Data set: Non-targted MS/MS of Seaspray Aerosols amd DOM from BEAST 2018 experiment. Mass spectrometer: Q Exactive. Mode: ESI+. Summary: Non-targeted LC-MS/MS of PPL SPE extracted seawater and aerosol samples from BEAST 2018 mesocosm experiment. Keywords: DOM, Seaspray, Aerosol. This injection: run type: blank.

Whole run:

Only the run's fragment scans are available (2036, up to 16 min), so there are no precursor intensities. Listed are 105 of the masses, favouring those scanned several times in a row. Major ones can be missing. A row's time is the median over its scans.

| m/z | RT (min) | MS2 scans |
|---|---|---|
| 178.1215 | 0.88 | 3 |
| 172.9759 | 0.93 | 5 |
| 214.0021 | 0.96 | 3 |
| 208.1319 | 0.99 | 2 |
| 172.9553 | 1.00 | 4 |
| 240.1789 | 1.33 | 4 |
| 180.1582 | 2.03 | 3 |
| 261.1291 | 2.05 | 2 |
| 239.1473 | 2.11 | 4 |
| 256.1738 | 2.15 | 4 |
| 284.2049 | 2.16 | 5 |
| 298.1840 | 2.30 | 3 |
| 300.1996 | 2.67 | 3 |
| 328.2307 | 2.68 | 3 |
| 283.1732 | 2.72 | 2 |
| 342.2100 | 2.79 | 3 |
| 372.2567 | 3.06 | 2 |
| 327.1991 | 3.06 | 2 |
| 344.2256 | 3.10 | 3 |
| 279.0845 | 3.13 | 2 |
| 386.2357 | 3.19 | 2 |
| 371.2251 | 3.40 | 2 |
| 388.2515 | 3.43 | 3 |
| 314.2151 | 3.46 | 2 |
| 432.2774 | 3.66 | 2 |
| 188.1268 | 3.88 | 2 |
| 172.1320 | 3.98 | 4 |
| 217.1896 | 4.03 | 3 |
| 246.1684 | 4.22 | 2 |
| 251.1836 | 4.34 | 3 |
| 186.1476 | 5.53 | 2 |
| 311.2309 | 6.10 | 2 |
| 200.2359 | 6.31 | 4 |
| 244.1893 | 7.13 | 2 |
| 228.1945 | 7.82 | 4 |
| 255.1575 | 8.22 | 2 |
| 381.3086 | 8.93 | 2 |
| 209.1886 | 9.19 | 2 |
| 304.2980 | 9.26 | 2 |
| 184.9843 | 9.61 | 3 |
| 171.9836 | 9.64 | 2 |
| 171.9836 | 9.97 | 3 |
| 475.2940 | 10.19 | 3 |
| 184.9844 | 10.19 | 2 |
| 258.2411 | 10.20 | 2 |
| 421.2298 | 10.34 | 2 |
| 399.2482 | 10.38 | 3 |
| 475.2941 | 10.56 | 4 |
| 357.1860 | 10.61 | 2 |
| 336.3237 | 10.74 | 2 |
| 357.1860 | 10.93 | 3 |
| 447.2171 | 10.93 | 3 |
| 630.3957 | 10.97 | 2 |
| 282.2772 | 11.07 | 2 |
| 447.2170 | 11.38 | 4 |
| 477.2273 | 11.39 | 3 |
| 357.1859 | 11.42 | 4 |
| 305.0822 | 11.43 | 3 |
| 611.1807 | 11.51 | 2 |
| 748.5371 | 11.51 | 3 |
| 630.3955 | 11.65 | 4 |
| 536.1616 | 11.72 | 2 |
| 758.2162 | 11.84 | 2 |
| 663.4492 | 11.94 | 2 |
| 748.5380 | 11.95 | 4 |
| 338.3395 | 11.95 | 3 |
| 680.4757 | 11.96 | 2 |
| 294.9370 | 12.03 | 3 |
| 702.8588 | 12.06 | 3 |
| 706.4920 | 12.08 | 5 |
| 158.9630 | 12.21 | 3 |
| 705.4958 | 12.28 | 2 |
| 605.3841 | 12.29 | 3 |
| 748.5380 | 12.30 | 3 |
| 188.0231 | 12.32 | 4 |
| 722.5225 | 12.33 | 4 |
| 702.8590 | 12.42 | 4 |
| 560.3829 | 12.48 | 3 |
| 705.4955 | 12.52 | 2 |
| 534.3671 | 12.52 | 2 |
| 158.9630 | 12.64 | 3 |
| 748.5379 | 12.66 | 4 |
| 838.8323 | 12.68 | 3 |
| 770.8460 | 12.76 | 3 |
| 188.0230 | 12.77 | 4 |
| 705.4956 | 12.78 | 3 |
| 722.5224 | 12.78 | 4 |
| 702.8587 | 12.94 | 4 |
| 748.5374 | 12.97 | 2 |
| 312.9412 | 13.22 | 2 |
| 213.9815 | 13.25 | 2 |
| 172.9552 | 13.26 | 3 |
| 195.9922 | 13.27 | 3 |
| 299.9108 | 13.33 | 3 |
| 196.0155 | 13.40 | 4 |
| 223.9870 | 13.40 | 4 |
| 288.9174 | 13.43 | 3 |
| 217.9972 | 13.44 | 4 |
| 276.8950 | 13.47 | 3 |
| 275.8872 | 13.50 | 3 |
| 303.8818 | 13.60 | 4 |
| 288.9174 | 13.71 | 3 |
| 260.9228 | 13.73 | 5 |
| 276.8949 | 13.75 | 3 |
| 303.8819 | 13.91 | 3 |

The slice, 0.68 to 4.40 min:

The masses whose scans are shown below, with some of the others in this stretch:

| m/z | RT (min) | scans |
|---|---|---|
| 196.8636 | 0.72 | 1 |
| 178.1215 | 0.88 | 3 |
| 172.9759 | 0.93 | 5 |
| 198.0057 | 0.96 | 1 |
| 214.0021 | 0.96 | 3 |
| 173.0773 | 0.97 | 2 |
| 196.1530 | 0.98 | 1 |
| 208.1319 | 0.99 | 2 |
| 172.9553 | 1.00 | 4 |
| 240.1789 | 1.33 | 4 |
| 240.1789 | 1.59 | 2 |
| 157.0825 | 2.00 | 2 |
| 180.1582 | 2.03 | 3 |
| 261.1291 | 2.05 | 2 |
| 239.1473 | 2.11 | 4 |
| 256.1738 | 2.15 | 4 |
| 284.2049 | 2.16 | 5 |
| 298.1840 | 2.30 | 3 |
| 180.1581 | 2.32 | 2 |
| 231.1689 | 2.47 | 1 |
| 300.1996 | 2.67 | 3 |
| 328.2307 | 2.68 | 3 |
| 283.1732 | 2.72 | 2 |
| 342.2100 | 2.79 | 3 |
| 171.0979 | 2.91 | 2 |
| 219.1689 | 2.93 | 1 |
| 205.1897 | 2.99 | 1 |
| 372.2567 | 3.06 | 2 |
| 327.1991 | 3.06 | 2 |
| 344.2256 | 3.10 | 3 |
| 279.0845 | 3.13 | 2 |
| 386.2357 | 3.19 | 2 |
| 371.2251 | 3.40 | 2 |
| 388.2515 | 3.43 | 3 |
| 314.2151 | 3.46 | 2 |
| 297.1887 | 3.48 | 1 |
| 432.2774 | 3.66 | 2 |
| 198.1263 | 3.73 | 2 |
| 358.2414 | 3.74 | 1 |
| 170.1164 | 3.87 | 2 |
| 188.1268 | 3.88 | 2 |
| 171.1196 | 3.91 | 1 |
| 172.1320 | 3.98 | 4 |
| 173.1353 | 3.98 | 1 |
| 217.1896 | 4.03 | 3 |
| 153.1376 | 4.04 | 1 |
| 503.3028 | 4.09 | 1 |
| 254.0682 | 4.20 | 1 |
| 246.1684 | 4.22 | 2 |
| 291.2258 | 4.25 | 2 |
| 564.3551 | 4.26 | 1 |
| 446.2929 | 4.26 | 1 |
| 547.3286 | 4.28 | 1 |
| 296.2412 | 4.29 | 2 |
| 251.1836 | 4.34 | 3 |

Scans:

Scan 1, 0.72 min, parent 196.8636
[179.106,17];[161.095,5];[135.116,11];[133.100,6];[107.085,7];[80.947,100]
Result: No confident formula. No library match.

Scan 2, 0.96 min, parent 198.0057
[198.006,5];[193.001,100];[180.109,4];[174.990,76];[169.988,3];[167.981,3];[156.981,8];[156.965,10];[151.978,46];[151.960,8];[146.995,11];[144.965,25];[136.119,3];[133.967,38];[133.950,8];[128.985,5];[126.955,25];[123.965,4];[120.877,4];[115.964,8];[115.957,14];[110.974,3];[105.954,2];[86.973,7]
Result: Likely inorganic or metal-containing ion.

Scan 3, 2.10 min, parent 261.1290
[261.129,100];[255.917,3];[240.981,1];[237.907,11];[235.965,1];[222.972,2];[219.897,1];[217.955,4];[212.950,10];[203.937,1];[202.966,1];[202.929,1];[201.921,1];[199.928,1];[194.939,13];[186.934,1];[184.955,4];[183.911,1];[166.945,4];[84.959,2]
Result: Ion formula C10H22NaO6+; adduct and structure open. This ion alone may not settle the call.

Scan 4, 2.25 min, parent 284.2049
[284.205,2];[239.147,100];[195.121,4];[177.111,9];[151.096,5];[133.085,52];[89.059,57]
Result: Tentatively 3,6,9,12,15-Pentaoxaheptadecan-1-ol, CCOCCOCCOCCOCCOCCO (C12H26O6, [M+NH4]+). Class: Organooxygen compounds.
Peak assignments: m/z 284.205 C12H30NO6+ (precursor); m/z 239.147 C10H23O6+ (C2H7N lost); m/z 195.121 C8H19O5+ (C4H11NO lost); m/z 151.096 C6H15O4+; m/z 133.085 C6H13O3+; m/z 89.059 C4H9O2+
Structure candidates for C12H26O6 [M+NH4]+, most likely first: 3,6,9,12,15-Pentaoxaheptadecan-1-ol, CCOCCOCCOCCOCCOCCO, p=0.55; not listed, p=0.45

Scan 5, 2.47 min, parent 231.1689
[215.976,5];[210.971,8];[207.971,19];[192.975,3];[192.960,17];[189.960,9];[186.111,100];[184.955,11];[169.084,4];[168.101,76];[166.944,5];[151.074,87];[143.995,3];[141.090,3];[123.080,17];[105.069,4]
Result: Best ion formula, uncertain: C11H23N2O3+. This ion alone may not settle the call.
Peak assignments: m/z 186.111 C9H16NO3+ (C2H7N lost); m/z 168.101 C9H14NO2+; m/z 123.080 C8H11O+

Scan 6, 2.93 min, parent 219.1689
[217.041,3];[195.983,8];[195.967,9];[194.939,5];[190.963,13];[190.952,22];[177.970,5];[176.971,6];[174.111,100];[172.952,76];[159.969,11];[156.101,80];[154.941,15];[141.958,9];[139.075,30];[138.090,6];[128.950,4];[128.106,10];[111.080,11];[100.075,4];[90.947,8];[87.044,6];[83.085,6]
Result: Best ion formula, uncertain: C10H23N2O3+. This ion alone may not settle the call.
Peak assignments: m/z 174.111 C8H16NO3+ (C2H7N lost); m/z 156.101 C8H14NO2+; m/z 138.090 C8H12NO+; m/z 128.106 C7H14NO+ (C3H9NO2 lost); m/z 111.080 C7H11O+; m/z 100.075 C5H10NO+; m/z 87.044 C4H7O2+; m/z 83.085 C6H11+

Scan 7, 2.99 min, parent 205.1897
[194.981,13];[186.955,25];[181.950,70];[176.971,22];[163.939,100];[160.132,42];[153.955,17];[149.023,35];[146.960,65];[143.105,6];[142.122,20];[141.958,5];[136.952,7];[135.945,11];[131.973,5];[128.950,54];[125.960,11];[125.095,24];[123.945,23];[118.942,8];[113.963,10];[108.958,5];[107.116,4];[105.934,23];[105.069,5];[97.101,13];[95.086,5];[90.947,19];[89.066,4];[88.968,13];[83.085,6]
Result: Best ion formula, uncertain: C10H25N2O2+. The call may need more than this one scan. Much of the strong signal is not assigned to this ion.

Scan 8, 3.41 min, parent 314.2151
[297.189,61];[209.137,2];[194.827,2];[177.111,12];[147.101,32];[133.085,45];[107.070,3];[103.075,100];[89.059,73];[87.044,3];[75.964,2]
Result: Likely hexaethylene glycol monomethyl ether, COCCOCCOCCOCCOCCOCCO (C13H28O7, [M+NH4]+). Class: Organooxygen compounds.
Peak assignments: m/z 297.189 C13H29O7+ (NH3 lost); m/z 147.101 C7H15O3+ (piece *CCOCCOCCOC); m/z 133.085 C6H13O3+; m/z 103.075 C5H11O2+ (piece *CCOCCOC); m/z 89.059 C4H9O2+
Structure candidates for C13H28O7 [M+NH4]+, most likely first: hexaethylene glycol monomethyl ether, COCCOCCOCCOCCOCCOCCO, p=0.80; not listed, p=0.20

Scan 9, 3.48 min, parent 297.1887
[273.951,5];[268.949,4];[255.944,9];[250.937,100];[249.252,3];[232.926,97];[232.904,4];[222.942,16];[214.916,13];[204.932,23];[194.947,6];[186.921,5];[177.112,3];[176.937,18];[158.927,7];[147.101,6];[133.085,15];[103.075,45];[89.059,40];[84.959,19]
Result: Comes out with scan 8, and together they fit one molecule, C13H28O7, as [M+NH4]+ there and [M+H]+ here. The ion is then C13H29O7+.

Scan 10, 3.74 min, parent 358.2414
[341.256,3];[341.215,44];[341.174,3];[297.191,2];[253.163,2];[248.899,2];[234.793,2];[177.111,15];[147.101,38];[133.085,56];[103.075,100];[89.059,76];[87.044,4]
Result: Likely COCCOCCOCCOCCOCCOCCOCCO (C15H32O8, [M+NH4]+).
Peak assignments: m/z 341.215 C15H33O8+ (NH3 lost); m/z 177.111 C8H17O4+; m/z 147.101 C7H15O3+ (piece *CCOCCOCCOC); m/z 133.085 C6H13O3+; m/z 103.075 C5H11O2+ (piece *CCOCCOC); m/z 89.059 C4H9O2+
Structure candidates for C15H32O8 [M+NH4]+, most likely first: COCCOCCOCCOCCOCCOCCOCCO, p=0.76; not listed, p=0.24

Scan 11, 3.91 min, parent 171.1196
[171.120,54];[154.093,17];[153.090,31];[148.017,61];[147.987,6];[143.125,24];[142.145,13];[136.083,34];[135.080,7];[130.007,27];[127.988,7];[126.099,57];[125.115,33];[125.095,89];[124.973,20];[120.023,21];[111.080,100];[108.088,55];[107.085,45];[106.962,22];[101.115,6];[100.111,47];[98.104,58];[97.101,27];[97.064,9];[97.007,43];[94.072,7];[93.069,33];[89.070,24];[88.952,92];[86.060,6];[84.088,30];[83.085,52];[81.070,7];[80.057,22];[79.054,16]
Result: Ion formula C9H16NO2+; adduct and structure open. What was isolated is the M+1 isotope of that ion.

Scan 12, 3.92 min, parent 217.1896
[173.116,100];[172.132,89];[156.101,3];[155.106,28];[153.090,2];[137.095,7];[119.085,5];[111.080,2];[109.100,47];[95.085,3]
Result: Precursor loses C2H7N to 172.132. No confident formula. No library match.

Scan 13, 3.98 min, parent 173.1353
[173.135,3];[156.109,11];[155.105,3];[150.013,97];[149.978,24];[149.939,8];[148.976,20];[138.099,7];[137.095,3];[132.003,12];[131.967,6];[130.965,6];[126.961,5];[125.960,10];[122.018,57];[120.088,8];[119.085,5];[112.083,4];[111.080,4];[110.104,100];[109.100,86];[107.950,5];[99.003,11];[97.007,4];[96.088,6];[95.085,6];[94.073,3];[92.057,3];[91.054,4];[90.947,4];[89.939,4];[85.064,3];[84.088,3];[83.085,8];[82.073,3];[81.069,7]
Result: Ion formula C9H18NO2+; adduct and structure open. What was isolated is the M+1 isotope of that ion.

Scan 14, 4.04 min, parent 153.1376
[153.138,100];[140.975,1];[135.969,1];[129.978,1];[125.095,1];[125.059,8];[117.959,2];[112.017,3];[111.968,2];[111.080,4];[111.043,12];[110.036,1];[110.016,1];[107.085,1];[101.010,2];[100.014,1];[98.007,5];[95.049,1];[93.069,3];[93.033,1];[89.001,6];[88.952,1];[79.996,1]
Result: Best ion formula, uncertain: C9H17N2+. The call may need more than this one scan.

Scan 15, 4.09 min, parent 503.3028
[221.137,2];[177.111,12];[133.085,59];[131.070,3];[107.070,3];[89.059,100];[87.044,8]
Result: C22H46O12, seen as [M+H]+. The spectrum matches undecaethylene glycol, OCCOCCOCCOCCOCCOCCOCCOCCOCCOCCOCCO (MSI level 2). Compound class: Organic oxygen compounds > Organooxygen compounds.
Peak assignments: m/z 221.137 C10H21O5+ (piece *CCOCCOCCOCCOCCO); m/z 177.111 C8H17O4+ (piece *CCOCCOCCOCCO); m/z 133.085 C6H13O3+ (piece *CCOCCOCCO); m/z 131.070 C6H11O3+; m/z 107.070 C4H11O3+ (piece *OCCOCCO); m/z 89.059 C4H9O2+ (piece *CCOCCO); m/z 87.044 C4H7O2+

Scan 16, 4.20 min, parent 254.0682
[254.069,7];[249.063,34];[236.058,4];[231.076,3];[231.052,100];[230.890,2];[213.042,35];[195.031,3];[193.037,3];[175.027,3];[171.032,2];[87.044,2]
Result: Likely metal adduct ion.

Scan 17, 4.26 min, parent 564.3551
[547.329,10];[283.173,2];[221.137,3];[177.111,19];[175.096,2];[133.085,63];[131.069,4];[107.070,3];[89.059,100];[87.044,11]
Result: dodecaethylene glycol, C24H50O13, [M+NH4]+, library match (level 2). SMILES OCCOCCOCCOCCOCCOCCOCCOCCOCCOCCOCCOCCO. Belongs to Organic oxygen compounds > Organooxygen compounds.
Peak assignments: m/z 547.329 C24H51O13+ (NH3 lost); m/z 221.137 C10H21O5+ (piece *CCOCCOCCOCCOCCO); m/z 177.111 C8H17O4+ (piece *CCOCCOCCOCCO); m/z 175.096 C8H15O4+; m/z 133.085 C6H13O3+ (piece *CCOCCOCCO); m/z 131.069 C6H11O3+; m/z 89.059 C4H9O2+ (piece *CCOCCO); m/z 87.044 C4H7O2+

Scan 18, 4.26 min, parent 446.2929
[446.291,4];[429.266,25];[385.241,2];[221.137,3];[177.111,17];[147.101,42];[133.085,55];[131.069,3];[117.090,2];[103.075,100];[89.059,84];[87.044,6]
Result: Ion C19H44NO10+, likely [M+NH4]+ of C19H40O10; structure open. Class: Organooxygen compounds.
Peak assignments: m/z 446.291 C19H44NO10+ (precursor); m/z 429.266 C19H41O10+ (NH3 lost); m/z 177.111 C8H17O4+; m/z 147.101 C7H15O3+; m/z 133.085 C6H13O3+; m/z 103.075 C5H11O2+; m/z 89.059 C4H9O2+; m/z 87.044 C4H7O2+
Structure candidates for C19H40O10 [M+NH4]+, most likely first: nonaethylene glycol monomethyl ether, COCCOCCOCCOCCOCCOCCOCCOCCOCCO, p=0.50; not listed, p=0.50

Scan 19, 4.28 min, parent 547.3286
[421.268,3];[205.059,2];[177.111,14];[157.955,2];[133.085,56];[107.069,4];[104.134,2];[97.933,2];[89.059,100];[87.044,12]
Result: Comes out with scan 17, and the two masses fit one molecule, C24H50O13, as [M+NH4]+ there and [M+H]+ here. Likely dodecaethylene glycol, OCCOCCOCCOCCOCCOCCOCCOCCOCCOCCOCCOCCO (C24H50O13, [M+H]+). Class: Organooxygen compounds.
Peak assignments: m/z 177.111 C8H17O4+ (piece *CCOCCOCCOCCO); m/z 133.085 C6H13O3+ (piece *CCOCCOCCO); m/z 107.069 C4H11O3+ (piece *OCCOCCO); m/z 89.059 C4H9O2+ (piece *CCOCCO); m/z 87.044 C4H7O2+
Structure candidates for C24H50O13 [M+H]+, most likely first: dodecaethylene glycol, OCCOCCOCCOCCOCCOCCOCCOCCOCCOCCOCCOCCO, p=0.84; not listed, p=0.16

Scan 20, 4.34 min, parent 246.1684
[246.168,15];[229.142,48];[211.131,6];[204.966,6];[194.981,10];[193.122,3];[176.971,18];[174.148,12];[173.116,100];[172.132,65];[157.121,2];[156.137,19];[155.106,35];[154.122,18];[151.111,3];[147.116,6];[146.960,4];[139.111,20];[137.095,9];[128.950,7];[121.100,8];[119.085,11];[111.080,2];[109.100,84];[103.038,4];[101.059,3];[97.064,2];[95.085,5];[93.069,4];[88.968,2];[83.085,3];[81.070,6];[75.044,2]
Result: Ion formula C12H24NO4+; adduct and structure open.
Peak assignments: m/z 246.168 C12H24NO4+ (precursor); m/z 229.142 C12H21O4+ (NH3 lost); m/z 211.131 C12H19O3+ (H2O + NH3 lost); m/z 174.148 C9H20NO2+ (C3H4O2 lost); m/z 173.116 C9H17O3+ (C3H7NO lost); m/z 172.132 C9H18NO2+ (C3H6O2 lost); m/z 156.137 C9H18NO+ (C3H6O3 lost); m/z 155.106 C9H15O2+ (C3H9NO2 lost); m/z 154.122 C9H16NO+ (C3H8O3 lost); m/z 147.116 C11H15+; m/z 139.111 C9H15O+; m/z 137.095 C9H13O+; m/z 121.100 C9H13+; m/z 119.085 C9H11+; m/z 109.100 C8H13+; m/z 95.085 C7H11+; m/z 81.070 C6H9+

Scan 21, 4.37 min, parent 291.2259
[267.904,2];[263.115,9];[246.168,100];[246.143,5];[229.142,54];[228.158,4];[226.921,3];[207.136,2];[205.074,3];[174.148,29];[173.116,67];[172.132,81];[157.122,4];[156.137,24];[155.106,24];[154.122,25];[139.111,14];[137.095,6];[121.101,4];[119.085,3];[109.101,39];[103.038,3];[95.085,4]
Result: Ion C14H31N2O4+, likely [M+NH4]+ of C14H27NO4; structure open.
Peak assignments: m/z 246.168 C12H24NO4+ (C2H7N lost); m/z 174.148 C9H20NO2+; m/z 173.116 C9H17O3+; m/z 172.132 C9H18NO2+; m/z 157.122 C9H17O2+; m/z 156.137 C9H18NO+; m/z 155.106 C9H15O2+; m/z 154.122 C9H16NO+; m/z 139.111 C9H15O+; m/z 137.095 C9H13O+; m/z 109.101 C8H13+; m/z 95.085 C7H11+

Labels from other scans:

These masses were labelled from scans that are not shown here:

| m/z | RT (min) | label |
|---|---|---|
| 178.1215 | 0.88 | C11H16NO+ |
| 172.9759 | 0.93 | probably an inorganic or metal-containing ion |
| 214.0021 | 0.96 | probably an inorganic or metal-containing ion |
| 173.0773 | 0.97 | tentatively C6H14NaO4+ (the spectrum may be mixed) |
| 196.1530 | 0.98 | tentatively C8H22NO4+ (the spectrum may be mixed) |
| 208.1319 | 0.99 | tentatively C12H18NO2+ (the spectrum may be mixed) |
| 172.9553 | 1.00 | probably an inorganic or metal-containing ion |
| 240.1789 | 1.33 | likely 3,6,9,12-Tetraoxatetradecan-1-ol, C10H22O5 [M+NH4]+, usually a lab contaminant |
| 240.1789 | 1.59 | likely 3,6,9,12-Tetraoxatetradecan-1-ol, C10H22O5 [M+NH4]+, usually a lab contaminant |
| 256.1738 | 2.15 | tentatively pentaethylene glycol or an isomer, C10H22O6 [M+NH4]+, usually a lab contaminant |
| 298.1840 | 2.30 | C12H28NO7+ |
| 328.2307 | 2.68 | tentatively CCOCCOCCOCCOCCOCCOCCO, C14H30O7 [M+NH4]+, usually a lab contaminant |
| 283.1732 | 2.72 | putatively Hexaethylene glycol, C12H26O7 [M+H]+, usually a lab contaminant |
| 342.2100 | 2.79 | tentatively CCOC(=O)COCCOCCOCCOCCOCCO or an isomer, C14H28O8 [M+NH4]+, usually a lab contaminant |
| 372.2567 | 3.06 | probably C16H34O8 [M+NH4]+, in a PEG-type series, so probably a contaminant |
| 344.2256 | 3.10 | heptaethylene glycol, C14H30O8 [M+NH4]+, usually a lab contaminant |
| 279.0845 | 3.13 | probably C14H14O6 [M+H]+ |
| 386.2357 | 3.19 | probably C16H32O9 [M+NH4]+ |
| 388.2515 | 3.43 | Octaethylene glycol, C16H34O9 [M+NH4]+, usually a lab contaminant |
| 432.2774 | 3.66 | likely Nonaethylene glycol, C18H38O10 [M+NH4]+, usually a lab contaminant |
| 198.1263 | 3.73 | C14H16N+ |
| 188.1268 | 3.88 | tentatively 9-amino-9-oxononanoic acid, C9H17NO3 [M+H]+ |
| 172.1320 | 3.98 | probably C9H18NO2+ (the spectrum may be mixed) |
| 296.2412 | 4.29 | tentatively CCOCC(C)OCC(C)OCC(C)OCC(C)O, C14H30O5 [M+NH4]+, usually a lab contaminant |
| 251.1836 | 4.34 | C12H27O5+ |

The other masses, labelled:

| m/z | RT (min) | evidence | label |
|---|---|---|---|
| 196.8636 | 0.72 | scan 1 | unknown |
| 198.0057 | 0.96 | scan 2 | probably an inorganic or metal-containing ion |
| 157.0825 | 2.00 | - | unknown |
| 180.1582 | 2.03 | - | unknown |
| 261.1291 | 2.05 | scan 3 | probably C10H22NaO6+ |
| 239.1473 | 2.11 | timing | probably [M+H]+ of the molecule that gives 256.1738 (tentatively pentaethylene glycol or an isomer), usually a lab contaminant |
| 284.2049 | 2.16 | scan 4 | tentatively 3,6,9,12,15-Pentaoxaheptadecan-1-ol, C12H26O6 [M+NH4]+, usually a lab contaminant |
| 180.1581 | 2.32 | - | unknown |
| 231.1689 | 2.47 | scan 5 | tentatively C11H23N2O3+ |
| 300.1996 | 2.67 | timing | probably [M+NH4]+ of the molecule that gives 283.1732 (putatively Hexaethylene glycol), usually a lab contaminant |
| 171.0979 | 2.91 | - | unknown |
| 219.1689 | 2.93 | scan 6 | tentatively C10H23N2O3+ |
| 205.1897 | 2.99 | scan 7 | tentatively C10H25N2O2+ (the spectrum may be mixed) |
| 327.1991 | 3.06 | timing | probably [M+H]+ of the molecule that gives 344.2256 (heptaethylene glycol), usually a lab contaminant |
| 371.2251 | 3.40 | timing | probably [M+H]+ of the molecule that gives 388.2515 (Octaethylene glycol), usually a lab contaminant |
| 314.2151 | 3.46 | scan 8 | likely hexaethylene glycol monomethyl ether, C13H28O7 [M+NH4]+, usually a lab contaminant |
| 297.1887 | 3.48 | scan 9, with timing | probably [M+H]+ of the molecule that gives 314.2151 (likely hexaethylene glycol monomethyl ether), usually a lab contaminant |
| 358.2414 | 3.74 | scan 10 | likely COCCOCCOCCOCCOCCOCCOCCO, C15H32O8 [M+NH4]+, usually a lab contaminant |
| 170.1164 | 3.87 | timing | probably [M+H-H2O]+ of the molecule that gives 188.1268 (tentatively 9-amino-9-oxononanoic acid) |
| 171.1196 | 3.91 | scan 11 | perhaps an isotope peak of C9H16NO2+ |
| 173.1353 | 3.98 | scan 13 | perhaps an isotope peak of C9H18NO2+ |
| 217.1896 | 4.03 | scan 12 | unknown |
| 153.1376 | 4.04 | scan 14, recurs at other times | tentatively C9H17N2+ (perhaps background, or a peak's tail) |
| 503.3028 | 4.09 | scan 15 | putatively undecaethylene glycol, C22H46O12 [M+H]+, usually a lab contaminant |
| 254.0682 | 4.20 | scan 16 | probably a metal adduct ion |
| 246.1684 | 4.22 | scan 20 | C12H24NO4+ |
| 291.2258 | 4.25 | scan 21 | probably C14H27NO4 [M+NH4]+ |
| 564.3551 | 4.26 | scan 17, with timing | probably [M+NH4]+ of the molecule that gives 547.3286 (likely dodecaethylene glycol), usually a lab contaminant |
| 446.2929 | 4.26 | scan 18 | probably C19H40O10 [M+NH4]+, in a PEG-type series, so probably a contaminant |
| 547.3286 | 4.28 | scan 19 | likely dodecaethylene glycol, C24H50O13 [M+H]+, usually a lab contaminant |

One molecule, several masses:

- At 2.15 min, 2 masses probably come from one molecule, tentatively pentaethylene glycol or an isomer (C10H22O6), usually a lab contaminant: 256.1738 [M+NH4]+ and 239.1473 [M+H]+.
- At 2.72 min, 2 masses probably come from one molecule, putatively Hexaethylene glycol (C12H26O7), usually a lab contaminant: 283.1732 [M+H]+ and 300.1996 [M+NH4]+.
- At 3.10 min, 2 masses probably come from one molecule, heptaethylene glycol (C14H30O8), usually a lab contaminant: 344.2256 [M+NH4]+ and 327.1991 [M+H]+.
- At 3.43 min, 2 masses probably come from one molecule, Octaethylene glycol (C16H34O9), usually a lab contaminant: 388.2515 [M+NH4]+ and 371.2251 [M+H]+.
- At 3.46 min, 2 masses probably come from one molecule, likely hexaethylene glycol monomethyl ether (C13H28O7), usually a lab contaminant: 314.2151 [M+NH4]+ and 297.1887 [M+H]+.
- At 3.88 min, 2 masses probably come from one molecule, tentatively 9-amino-9-oxononanoic acid (C9H17NO3): 188.1268 [M+H]+ and 170.1164 [M+H-H2O]+.
- At 4.28 min, 2 masses probably come from one molecule, likely dodecaethylene glycol (C24H50O13), usually a lab contaminant: 547.3286 [M+H]+ and 564.3551 [M+NH4]+.